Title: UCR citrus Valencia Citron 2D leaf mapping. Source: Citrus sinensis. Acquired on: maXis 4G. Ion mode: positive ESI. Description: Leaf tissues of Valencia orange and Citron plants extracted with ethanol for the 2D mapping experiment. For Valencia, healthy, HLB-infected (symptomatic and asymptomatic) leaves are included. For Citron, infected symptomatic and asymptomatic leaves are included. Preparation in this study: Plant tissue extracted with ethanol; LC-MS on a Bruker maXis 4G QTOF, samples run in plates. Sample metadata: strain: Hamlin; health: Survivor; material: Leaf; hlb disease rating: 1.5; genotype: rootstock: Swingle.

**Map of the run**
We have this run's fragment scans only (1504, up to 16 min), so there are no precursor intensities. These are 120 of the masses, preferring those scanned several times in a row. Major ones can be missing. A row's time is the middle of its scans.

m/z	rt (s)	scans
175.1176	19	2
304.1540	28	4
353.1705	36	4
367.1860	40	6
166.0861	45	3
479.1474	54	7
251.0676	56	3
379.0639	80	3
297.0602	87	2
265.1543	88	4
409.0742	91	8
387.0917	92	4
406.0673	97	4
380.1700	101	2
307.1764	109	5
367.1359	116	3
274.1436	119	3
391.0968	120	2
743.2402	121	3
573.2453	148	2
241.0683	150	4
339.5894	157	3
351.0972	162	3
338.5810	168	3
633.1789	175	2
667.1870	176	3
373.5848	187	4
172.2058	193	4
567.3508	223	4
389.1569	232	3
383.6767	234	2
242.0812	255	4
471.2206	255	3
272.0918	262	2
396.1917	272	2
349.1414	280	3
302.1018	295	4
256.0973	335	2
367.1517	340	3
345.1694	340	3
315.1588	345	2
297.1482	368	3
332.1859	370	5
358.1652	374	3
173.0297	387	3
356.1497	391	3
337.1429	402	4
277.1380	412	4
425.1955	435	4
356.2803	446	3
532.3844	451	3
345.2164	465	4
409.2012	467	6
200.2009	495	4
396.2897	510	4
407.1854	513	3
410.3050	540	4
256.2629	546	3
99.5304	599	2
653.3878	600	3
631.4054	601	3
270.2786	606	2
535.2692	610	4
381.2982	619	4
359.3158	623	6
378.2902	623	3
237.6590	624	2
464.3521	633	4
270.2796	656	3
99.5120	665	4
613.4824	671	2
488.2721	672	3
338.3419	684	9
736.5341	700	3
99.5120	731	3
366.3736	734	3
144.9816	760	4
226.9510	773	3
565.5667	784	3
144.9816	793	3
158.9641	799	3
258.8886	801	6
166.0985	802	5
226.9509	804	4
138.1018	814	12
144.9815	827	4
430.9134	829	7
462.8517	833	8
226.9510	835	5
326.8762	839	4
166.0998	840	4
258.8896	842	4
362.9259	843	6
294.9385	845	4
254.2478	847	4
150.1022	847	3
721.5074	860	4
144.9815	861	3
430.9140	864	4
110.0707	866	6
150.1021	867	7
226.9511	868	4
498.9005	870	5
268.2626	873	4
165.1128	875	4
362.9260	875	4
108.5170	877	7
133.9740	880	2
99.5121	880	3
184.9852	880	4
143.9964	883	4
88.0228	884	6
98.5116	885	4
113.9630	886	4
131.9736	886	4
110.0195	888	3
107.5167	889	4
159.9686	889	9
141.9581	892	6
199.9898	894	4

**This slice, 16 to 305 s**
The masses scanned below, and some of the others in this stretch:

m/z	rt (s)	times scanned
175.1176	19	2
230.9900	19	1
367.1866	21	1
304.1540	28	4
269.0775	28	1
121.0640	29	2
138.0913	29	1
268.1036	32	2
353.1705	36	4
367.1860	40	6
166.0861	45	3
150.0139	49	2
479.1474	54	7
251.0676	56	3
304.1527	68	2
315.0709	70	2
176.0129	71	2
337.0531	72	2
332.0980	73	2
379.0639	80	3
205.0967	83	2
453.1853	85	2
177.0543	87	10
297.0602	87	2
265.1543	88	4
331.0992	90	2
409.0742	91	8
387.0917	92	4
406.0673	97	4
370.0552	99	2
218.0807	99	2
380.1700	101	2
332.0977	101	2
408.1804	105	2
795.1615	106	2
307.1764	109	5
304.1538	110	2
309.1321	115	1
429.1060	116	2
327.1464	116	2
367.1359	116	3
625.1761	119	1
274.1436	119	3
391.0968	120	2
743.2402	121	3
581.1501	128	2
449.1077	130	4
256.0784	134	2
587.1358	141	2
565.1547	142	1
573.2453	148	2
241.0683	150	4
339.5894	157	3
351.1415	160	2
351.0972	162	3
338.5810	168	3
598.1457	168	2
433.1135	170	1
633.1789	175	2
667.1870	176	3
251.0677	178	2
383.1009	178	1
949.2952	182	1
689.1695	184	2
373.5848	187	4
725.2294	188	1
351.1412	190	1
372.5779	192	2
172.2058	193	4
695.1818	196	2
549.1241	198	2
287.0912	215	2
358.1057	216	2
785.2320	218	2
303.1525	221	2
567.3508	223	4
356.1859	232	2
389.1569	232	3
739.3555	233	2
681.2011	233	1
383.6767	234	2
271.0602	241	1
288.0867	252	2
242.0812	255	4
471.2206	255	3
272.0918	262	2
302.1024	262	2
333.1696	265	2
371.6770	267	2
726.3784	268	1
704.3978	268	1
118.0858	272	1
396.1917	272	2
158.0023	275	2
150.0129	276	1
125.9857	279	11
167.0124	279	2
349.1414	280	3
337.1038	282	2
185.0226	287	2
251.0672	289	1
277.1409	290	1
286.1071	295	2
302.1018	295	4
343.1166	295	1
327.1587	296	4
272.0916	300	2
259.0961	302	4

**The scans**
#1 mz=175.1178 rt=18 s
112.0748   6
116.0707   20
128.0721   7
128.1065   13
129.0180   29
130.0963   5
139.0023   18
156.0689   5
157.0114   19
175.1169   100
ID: Mass differences fit CH3NO to 130.0963. By mass alone: 130.0963 C5H12N3O+, 116.0707 C5H10NO2+. No formula scored well. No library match.

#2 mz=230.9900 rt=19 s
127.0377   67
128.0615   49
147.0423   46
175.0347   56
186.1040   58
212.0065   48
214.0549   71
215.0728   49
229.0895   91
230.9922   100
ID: Tentative composition C6H8KO7+. This ion alone may not settle the call.

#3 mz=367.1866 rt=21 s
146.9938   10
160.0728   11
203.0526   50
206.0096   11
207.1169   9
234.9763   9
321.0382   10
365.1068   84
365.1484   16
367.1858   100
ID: The ion is C18H27N2O6+. A better scan would help confirm this. Some main peaks are unassigned, so the spectrum may be mixed.

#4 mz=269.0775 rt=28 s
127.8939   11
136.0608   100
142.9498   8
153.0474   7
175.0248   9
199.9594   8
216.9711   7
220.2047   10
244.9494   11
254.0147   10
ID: Ranked ion formulas (unconfirmed): C11H13N2O6+, score 0.26. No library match.

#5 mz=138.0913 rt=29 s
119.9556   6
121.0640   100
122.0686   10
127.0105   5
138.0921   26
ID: The ion is C8H12NO+.
Peak assignments: 121.0640 C8H9O+ loss of NH3; 138.0921 precursor

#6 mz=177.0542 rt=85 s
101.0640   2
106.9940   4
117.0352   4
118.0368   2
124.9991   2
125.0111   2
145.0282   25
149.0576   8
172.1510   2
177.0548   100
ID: Likely formula C10H8O3 ([M+H]+, ion C10H9O3+).
Peak assignments: 145.0282 C9H5O2+ loss of CH4O; 177.0548 precursor

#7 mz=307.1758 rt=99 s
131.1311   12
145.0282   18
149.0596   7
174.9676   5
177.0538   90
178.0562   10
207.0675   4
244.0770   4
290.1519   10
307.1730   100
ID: Likely formula C15H22N4O3 ([M+H]+, ion C15H23N4O3+). Likely class: Cinnamic acids and derivatives.
Candidates for C15H22N4O3 [M+H]+, with the chance of each: Feruloyl agmatine, COc1cc(C=CC(=O)NCCCCNC(=N)N)ccc1O, p=0.43; none of these, p=0.57
Peak assignments: 145.0282 C9H5O2+; 149.0596 C9H9O2+; 177.0538 C10H9O3+; 290.1519 C15H20N3O3+ loss of NH3; 307.1730 precursor

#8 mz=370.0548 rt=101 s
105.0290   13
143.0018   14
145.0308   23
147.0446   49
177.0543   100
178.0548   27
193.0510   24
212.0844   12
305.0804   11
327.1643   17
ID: Tentative composition C13H17KNO9+. This ion alone may not settle the call.
Peak assignments: 147.0446 C9H7O2+; 177.0543 C10H9O3+; 193.0510 C10H9O4+

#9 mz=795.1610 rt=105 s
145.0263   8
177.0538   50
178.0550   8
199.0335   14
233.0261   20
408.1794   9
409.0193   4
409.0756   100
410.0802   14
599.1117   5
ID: The ion is C32H36NaO22+. Likely class: Organooxygen compounds.
Peak assignments: 145.0263 C7H6NaO2+; 177.0538 C10H9O3+; 233.0261 C6H10NaO8+

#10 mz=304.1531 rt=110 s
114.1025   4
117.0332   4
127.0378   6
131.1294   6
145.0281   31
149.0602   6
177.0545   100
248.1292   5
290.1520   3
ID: The ion is C17H22NO4+.
Peak assignments: 117.0332 C8H5O+; 127.0378 C6H7O3+; 145.0281 C9H5O2+; 149.0602 C9H9O2+; 177.0545 C10H9O3+; 248.1292 C14H18NO3+ loss of C3H4O

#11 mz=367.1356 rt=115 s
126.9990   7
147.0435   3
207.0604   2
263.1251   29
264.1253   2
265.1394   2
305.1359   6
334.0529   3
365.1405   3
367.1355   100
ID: Likely formula C16H24O8 ([M+Na]+, ion C16H24NaO8+). Likely class: Carboxylic acids and derivatives.
Peak assignments: 126.9990 C3H4NaO4+; 147.0435 C9H7O2+; 265.1394 C13H22NaO4+; 305.1359 C15H22NaO5+ loss of CH2O3; 367.1355 precursor

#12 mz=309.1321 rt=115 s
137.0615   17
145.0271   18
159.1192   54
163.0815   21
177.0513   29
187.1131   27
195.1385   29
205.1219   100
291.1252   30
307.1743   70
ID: Tentative composition C16H21O6+. Some main peaks are unassigned, so the spectrum may be mixed.

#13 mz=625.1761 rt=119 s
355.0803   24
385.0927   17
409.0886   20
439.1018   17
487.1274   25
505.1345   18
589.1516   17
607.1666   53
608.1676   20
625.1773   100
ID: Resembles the [M+H]+ spectrum of 5,7-dihydroxy-3-(4-hydroxyphenyl)-6,8-bis[3,4,5-trihydroxy-6-(hydroxymethyl)oxan-2-yl]chromen-4-one (O=c1c(-c2ccc(O)cc2)coc2c(C3OC(CO)C(O)C(O)C3O)c(O)c(C3OC(CO)C(O)C(O)C3O)c(O)c12, m/z 595.1657); the precursor differs by +CH2O. Likely C28H32O16, observed as [M+H]+. Treat the relationship as a lead only.
Peak assignments: 355.0803 C19H15O7+; 385.0927 C20H17O8+; 505.1345 C24H25O12+; 589.1516 C28H29O14+ loss of 2 H2O; 607.1666 C28H31O15+ loss of H2O; 625.1773 precursor

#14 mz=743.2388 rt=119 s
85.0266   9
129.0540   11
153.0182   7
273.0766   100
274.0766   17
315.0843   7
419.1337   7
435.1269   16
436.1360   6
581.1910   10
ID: Likely formula C33H42O19 ([M+H]+, ion C33H43O19+).
Peak assignments: 129.0540 C6H9O3+; 153.0182 C7H5O4+; 273.0766 C15H13O5+; 315.0843 C17H15O6+; 419.1337 C21H23O9+; 435.1269 C21H23O10+

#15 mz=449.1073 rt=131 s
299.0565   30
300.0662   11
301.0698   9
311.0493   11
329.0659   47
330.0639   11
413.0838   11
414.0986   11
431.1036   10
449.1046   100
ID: The ion is C21H21O11+. May be an in-source fragment.
Peak assignments: 299.0565 C16H11O6+; 301.0698 C16H13O6+; 329.0659 C17H13O7+; 413.0838 C21H17O9+ loss of 2 H2O; 449.1046 precursor

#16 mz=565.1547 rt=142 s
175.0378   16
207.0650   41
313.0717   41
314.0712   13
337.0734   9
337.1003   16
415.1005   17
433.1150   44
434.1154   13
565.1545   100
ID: The ion is C26H29O14+.
Peak assignments: 175.0378 C10H7O3+; 207.0650 C11H11O4+; 313.0717 C17H13O6+; 415.1005 C21H19O9+; 433.1150 C21H21O10+; 565.1545 precursor

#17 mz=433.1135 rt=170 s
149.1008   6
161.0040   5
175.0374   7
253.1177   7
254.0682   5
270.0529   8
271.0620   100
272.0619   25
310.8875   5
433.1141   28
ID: Tentative composition C21H21O10+. Likely class: Flavonoids.
Peak assignments: 175.0374 C10H7O3+; 271.0620 C15H11O5+; 433.1141 precursor

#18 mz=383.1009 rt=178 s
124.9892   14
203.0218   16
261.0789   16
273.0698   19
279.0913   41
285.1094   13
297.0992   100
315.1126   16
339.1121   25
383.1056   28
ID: Mass differences fit CO2 to 339.1121, C3H2O3 to 297.0992. Ranked ion formulas (unconfirmed): C15H19N4O6S+, score 0.09. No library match.

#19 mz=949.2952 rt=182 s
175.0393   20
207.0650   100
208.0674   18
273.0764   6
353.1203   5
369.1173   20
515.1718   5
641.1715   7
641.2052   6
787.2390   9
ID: Likely formula C44H52O23 ([M+H]+, ion C44H53O23+).
Peak assignments: 175.0393 C10H7O3+; 207.0650 C11H11O4+; 273.0764 C15H13O5+; 353.1203 C17H21O8+; 369.1173 C17H21O9+; 641.2052 C29H37O16+; 787.2390 C38H43O18+

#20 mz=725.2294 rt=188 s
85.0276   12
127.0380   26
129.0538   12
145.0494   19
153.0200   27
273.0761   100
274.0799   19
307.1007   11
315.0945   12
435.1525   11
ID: Formula C33H40O18, ion [M+H]+. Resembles Melitidin (CC1OC(OC2C(Oc3cc(O)c4c(c3)OC(c3ccc(O)cc3)CC4=O)OC(COC(=O)CC(C)(O)CC(=O)O)C(O)C2O)C(O)C(O)C1O) but not peak for peak; possibly an isomer.
Peak assignments: 85.0276 C4H5O2+; 127.0380 C6H7O3+; 129.0538 C6H9O3+; 145.0494 C6H9O4+; 273.0761 C15H13O5+; 307.1007 C12H19O9+

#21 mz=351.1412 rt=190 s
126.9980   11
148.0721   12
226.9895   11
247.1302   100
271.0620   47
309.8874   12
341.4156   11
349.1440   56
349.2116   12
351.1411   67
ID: Tentative composition C16H24NaO7+. This ion alone may not settle the call.

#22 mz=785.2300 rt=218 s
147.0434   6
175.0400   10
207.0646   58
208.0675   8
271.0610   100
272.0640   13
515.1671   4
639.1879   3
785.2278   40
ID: Likely formula C38H40O18 ([M+H]+, ion C38H41O18+). Likely class: Flavonoids.
Candidates for C38H40O18 [M+H]+, with the chance of each: COc1cc(C=CC(=O)OC2C(Oc3cc(O)c4c(=O)cc(-c5ccc(O)cc5)oc4c3)OC(COC3OC(C)C(O)C(O)C3O)C(O)C2O)cc(OC)c1O (in silico), p=0.12; COc1cc(C=CC(=O)OCC2OC(Oc3cc(O)c4c(=O)cc(-c5ccc(O)cc5)oc4c3)C(OC3OC(C)C(O)C(O)C3O)C(O)C2O)cc(OC)c1O (in silico), p=0.10; none of these, p=0.78
Peak assignments: 147.0434 C9H7O2+; 175.0400 C10H7O3+; 207.0646 C11H11O4+; 271.0610 C15H11O5+; 515.1671 C30H27O8+; 785.2278 precursor

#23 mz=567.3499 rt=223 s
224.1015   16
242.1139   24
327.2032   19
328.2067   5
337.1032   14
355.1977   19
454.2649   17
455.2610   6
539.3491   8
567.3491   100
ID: Likely formula C27H46N6O7 ([M+H]+, ion C27H47N6O7+). Likely class: Carboxylic acids and derivatives.
Candidates for C27H46N6O7 [M+H]+, with the chance of each: Cyclo(glycylleucylvalylleucylprolylseryl), CC(C)CC1N=C(O)C(C(C)C)N=C(O)C(CC(C)C)N=C(O)CN=C(O)C(CO)N=C(O)C2CCCN2C1=O, p=0.09; CCC(C)C1NC(=O)CNC(=O)C(CO)NC(=O)C2CCCN2C(=O)C(C(C)CC)NC(=O)C(C(C)C)NC1=O (in silico), p=0.06; none of these, p=0.85
Peak assignments: 242.1139 C10H16N3O4+; 327.2032 C15H27N4O4+; 337.1032 C15H17N2O7+; 355.1977 C16H27N4O5+; 454.2649 C21H36N5O6+; 567.3491 precursor

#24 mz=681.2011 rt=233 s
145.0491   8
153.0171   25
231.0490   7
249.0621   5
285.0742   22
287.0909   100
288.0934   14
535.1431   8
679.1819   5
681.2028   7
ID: Likely formula C31H36O17 ([M+H]+, ion C31H37O17+). Likely class: Flavonoids.
Candidates for C31H36O17 [M+H]+, with the chance of each: COc1ccc(C2CC(=O)c3c(O)cc(OC4OC(COC(=O)CC(=O)O)C(O)C(O)C4OC4OC(C)C(O)C(O)C4O)cc3O2)cc1 (in silico), p=0.14; none of these, p=0.86
Peak assignments: 145.0491 C6H9O4+; 153.0171 C7H5O4+; 231.0490 C9H11O7+; 249.0621 C9H13O8+; 285.0742 C16H13O5+; 287.0909 C16H15O5+; 535.1431 C25H27O13+; 681.2028 precursor

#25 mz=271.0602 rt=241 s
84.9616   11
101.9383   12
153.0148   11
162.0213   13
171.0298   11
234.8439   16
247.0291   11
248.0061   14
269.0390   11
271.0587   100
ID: Tentative composition C15H11O5+. This ion alone may not settle the call. Some main peaks are unassigned, so the spectrum may be mixed.

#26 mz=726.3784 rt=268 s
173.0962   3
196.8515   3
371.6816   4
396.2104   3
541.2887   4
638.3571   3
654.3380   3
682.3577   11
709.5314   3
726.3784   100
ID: Tentative composition C34H53N7NaO9+. This ion alone may not settle the call.

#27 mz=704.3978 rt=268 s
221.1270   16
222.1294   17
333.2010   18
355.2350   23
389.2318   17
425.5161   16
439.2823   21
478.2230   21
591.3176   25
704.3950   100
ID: Likely formula C34H53N7O9 ([M+H]+, ion C34H54N7O9+). Likely class: Carboxylic acids and derivatives. A better scan would help confirm this.
Peak assignments: 478.2230 C17H32N7O9+; 704.3950 precursor

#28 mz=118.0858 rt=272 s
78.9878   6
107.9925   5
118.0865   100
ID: The ion is C5H12NO2+. A better scan would help confirm this.

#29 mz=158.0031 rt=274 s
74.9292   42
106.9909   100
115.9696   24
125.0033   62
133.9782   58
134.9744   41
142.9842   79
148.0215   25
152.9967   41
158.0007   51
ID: Reads as inorganic or metal-containing ion.

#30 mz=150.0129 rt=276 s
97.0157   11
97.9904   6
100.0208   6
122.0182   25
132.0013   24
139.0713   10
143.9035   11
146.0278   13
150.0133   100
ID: Mass differences fit H2O to 132.0013, CO to 122.0182. No formula scored well. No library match.

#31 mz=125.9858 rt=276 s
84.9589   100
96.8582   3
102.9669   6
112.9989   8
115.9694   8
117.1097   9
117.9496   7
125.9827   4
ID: Likely calcium adduct ion: CaC3H4NO2+. A better scan would help confirm this.

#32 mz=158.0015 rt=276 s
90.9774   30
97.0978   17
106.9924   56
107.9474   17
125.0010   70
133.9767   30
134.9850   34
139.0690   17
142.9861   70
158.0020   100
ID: Reads as inorganic or metal-containing ion. A better scan would help confirm this.

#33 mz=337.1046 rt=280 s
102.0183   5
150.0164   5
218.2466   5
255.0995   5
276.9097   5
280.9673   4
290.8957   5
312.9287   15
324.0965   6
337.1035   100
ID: The ion is C18H18NaO5+. This ion alone may not settle the call.

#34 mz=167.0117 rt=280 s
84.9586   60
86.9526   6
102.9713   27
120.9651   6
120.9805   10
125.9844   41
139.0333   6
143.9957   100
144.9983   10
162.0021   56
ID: Reads as inorganic or metal-containing ion.

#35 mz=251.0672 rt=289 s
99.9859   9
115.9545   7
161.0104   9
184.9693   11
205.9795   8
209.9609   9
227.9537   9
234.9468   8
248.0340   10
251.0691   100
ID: The ion is C14H12NaO3+. This ion alone may not settle the call.

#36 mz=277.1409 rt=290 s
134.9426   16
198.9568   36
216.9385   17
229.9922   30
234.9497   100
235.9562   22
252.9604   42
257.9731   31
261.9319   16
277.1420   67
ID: The ion is C14H22NaO4+. This ion alone may not settle the call. Some main peaks are unassigned, so the spectrum may be mixed.

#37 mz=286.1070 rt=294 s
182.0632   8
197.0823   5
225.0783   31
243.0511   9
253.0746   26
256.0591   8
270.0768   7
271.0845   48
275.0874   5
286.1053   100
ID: Tentatively Arborinine, COc1cc2c(c(O)c1OC)c(=O)c1ccccc1n2C or a related isomer (C16H15NO4, [M+H]+). Likely class: Quinolines and derivatives.
Candidates for C16H15NO4 [M+H]+, with the chance of each: Arborinine, COc1cc2c(c(O)c1OC)c(=O)c1ccccc1n2C, p=0.25; 2-hydroxy-1,3-dimethoxy-10-methylacridin-9-one, COc1cc2c(c(OC)c1O)c(=O)c1ccccc1n2C, p=0.24; 1-Hydroxy-3,4-dimethoxy-10-methylacridan-9-one, COc1cc(O)c2c(=O)c3ccccc3n(C)c2c1OC, p=0.08; 3-hydroxy-1,2-dimethoxy-10-methylacridin-9-one, COc1c(O)cc2c(c1OC)c(=O)c1ccccc1n2C, p=0.05; none of these, p=0.38
Peak assignments: 197.0823 C10H13O4+ loss of C6H3N; 256.0591 C14H10NO4+ loss of C2H6; 270.0768 C15H12NO4+ loss of CH4; 286.1053 precursor

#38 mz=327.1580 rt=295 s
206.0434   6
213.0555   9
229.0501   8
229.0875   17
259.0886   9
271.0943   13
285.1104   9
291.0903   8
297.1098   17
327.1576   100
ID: Likely formula C20H22O4 ([M+H]+, ion C20H23O4+).

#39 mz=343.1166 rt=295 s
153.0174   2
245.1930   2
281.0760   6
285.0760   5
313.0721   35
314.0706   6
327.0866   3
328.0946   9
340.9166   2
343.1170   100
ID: Likely formula C19H18O6 ([M+H]+, ion C19H19O6+).
Peak assignments: 153.0174 C7H5O4+; 285.0760 C16H13O5+ loss of C3H6O; 313.0721 C17H13O6+ loss of C2H6; 327.0866 C18H15O6+ loss of CH4; 343.1170 precursor

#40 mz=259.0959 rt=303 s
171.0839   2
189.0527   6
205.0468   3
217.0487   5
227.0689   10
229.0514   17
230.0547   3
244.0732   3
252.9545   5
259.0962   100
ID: Likely formula C15H14O4 ([M+H]+, ion C15H15O4+).
Candidates for C15H14O4 [M+H]+, with the chance of each: Xanthoxyletin, COc1c2c(cc3oc(=O)ccc13)OC(C)(C)C=C2, p=0.10; 5-Methoxyseselin, COc1cc2c(c3oc(=O)ccc13)C=CC(C)(C)O2, p=0.04; Alloxanthoxyletin, COc1cc2oc(=O)ccc2c2c1C=CC(C)(C)O2, p=0.04; none of these, p=0.82
Peak assignments: 189.0527 C11H9O3+ loss of C4H6O; 217.0487 C12H9O4+ loss of C3H6; 227.0689 C14H11O3+ loss of CH4O; 229.0514 C13H9O4+ loss of C2H6; 259.0962 precursor

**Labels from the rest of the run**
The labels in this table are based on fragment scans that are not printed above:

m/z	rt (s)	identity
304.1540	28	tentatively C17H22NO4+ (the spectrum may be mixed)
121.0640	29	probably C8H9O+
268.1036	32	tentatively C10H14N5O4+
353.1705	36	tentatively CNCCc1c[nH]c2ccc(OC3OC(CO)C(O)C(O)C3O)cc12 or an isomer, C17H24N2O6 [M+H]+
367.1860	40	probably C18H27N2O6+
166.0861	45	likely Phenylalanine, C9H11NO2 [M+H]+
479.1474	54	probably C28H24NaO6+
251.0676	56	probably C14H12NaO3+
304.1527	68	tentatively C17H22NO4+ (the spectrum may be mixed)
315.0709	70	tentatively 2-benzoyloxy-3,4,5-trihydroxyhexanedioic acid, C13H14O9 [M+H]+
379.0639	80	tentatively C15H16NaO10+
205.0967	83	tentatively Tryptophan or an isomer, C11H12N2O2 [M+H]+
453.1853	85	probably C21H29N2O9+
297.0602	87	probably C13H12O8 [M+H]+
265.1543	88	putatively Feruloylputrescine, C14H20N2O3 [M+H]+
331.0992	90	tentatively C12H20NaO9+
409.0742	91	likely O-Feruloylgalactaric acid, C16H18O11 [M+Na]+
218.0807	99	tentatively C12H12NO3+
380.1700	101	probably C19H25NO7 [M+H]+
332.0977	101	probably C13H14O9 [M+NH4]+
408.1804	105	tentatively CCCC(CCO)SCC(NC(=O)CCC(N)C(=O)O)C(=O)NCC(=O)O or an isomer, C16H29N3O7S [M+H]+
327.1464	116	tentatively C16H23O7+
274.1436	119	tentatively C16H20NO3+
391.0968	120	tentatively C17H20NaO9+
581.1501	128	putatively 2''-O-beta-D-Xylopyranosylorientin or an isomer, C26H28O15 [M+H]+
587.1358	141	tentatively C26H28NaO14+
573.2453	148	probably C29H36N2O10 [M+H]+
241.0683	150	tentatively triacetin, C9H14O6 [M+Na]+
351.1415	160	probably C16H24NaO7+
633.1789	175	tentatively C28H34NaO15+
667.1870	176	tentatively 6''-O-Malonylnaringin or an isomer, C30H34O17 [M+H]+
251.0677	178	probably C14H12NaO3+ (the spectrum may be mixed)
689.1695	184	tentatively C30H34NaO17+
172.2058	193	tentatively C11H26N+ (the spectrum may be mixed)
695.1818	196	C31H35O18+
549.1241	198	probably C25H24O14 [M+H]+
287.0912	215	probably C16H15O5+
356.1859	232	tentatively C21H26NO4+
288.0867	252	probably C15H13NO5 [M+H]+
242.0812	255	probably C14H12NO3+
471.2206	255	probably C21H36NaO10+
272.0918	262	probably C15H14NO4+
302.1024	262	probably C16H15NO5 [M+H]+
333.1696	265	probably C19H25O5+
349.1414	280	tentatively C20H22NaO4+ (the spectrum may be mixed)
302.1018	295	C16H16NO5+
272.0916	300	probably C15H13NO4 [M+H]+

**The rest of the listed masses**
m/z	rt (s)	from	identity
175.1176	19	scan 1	unknown
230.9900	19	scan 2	tentatively C6H8KO7+
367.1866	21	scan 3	probably C18H27N2O6+ (the spectrum may be mixed)
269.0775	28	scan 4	unknown
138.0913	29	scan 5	C8H12NO+
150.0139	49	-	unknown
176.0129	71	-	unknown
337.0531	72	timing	probably [M+Na]+ of the molecule that gives 315.0709 (C13H14O9)
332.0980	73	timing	probably [M+NH4]+ of the molecule that gives 315.0709 (C13H14O9)
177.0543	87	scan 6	probably C10H8O3 [M+H]+
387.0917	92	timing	probably [M+H]+ of the molecule that gives 409.0742 (likely O-Feruloylgalactaric acid)
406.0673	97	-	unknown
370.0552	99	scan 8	tentatively C13H17KNO9+
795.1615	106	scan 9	C32H36NaO22+
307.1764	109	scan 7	probably C15H22N4O3 [M+H]+
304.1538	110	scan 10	C17H22NO4+
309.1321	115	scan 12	tentatively C16H21O6+ (the spectrum may be mixed)
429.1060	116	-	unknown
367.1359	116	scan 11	probably C16H24O8 [M+Na]+
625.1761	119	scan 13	probably C28H32O16 [M+H]+
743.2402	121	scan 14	probably C33H42O19 [M+H]+
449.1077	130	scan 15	C21H21O11+
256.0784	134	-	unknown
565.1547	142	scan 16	C26H29O14+
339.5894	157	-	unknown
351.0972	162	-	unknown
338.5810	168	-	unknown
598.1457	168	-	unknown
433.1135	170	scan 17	tentatively C21H21O10+
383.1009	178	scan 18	unknown
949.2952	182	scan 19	probably C44H52O23 [M+H]+
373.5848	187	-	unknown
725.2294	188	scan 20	tentatively Melitidin or an isomer, C33H40O18 [M+H]+
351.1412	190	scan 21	tentatively C16H24NaO7+
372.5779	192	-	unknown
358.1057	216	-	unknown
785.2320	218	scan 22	probably C38H40O18 [M+H]+
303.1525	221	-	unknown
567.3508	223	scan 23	probably C27H46N6O7 [M+H]+
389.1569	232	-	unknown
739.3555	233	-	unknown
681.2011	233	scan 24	probably C31H36O17 [M+H]+
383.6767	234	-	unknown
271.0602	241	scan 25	tentatively C15H11O5+ (the spectrum may be mixed)
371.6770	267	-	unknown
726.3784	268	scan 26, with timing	probably [M+Na]+ of the molecule that gives 704.3978 (C34H53N7O9)
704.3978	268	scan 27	probably C34H53N7O9 [M+H]+
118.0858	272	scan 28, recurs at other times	probably C5H12NO2+ (perhaps background, or a peak's tail)
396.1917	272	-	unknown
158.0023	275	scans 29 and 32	probably an inorganic or metal-containing ion
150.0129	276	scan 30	unknown
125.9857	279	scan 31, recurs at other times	probably a calcium adduct ion (perhaps background, or a peak's tail)
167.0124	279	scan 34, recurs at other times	probably an inorganic or metal-containing ion (perhaps background, or a peak's tail)
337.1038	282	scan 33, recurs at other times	probably C18H18NaO5+ (perhaps background, or a peak's tail)
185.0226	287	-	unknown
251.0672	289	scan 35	probably C14H12NaO3+
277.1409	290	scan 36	probably C14H22NaO4+ (the spectrum may be mixed)
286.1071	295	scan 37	tentatively Arborinine or an isomer, C16H15NO4 [M+H]+
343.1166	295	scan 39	probably C19H18O6 [M+H]+
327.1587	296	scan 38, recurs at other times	probably C20H22O4 [M+H]+ (perhaps background, or a peak's tail)
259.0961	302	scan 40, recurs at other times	probably C15H14O4 [M+H]+ (perhaps background, or a peak's tail)

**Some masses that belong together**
- At 70 s, 3 masses probably come from one molecule, tentatively 2-benzoyloxy-3,4,5-trihydroxyhexanedioic acid (C13H14O9): 315.0709 [M+H]+, 337.0531 [M+Na]+ and 332.0980 [M+NH4]+.
- At 91 s, 2 masses probably come from one molecule, likely O-Feruloylgalactaric acid (C16H18O11): 409.0742 [M+Na]+ and 387.0917 [M+H]+.
- At 268 s, 2 masses probably come from one molecule, C34H53N7O9: 704.3978 [M+H]+ and 726.3784 [M+Na]+.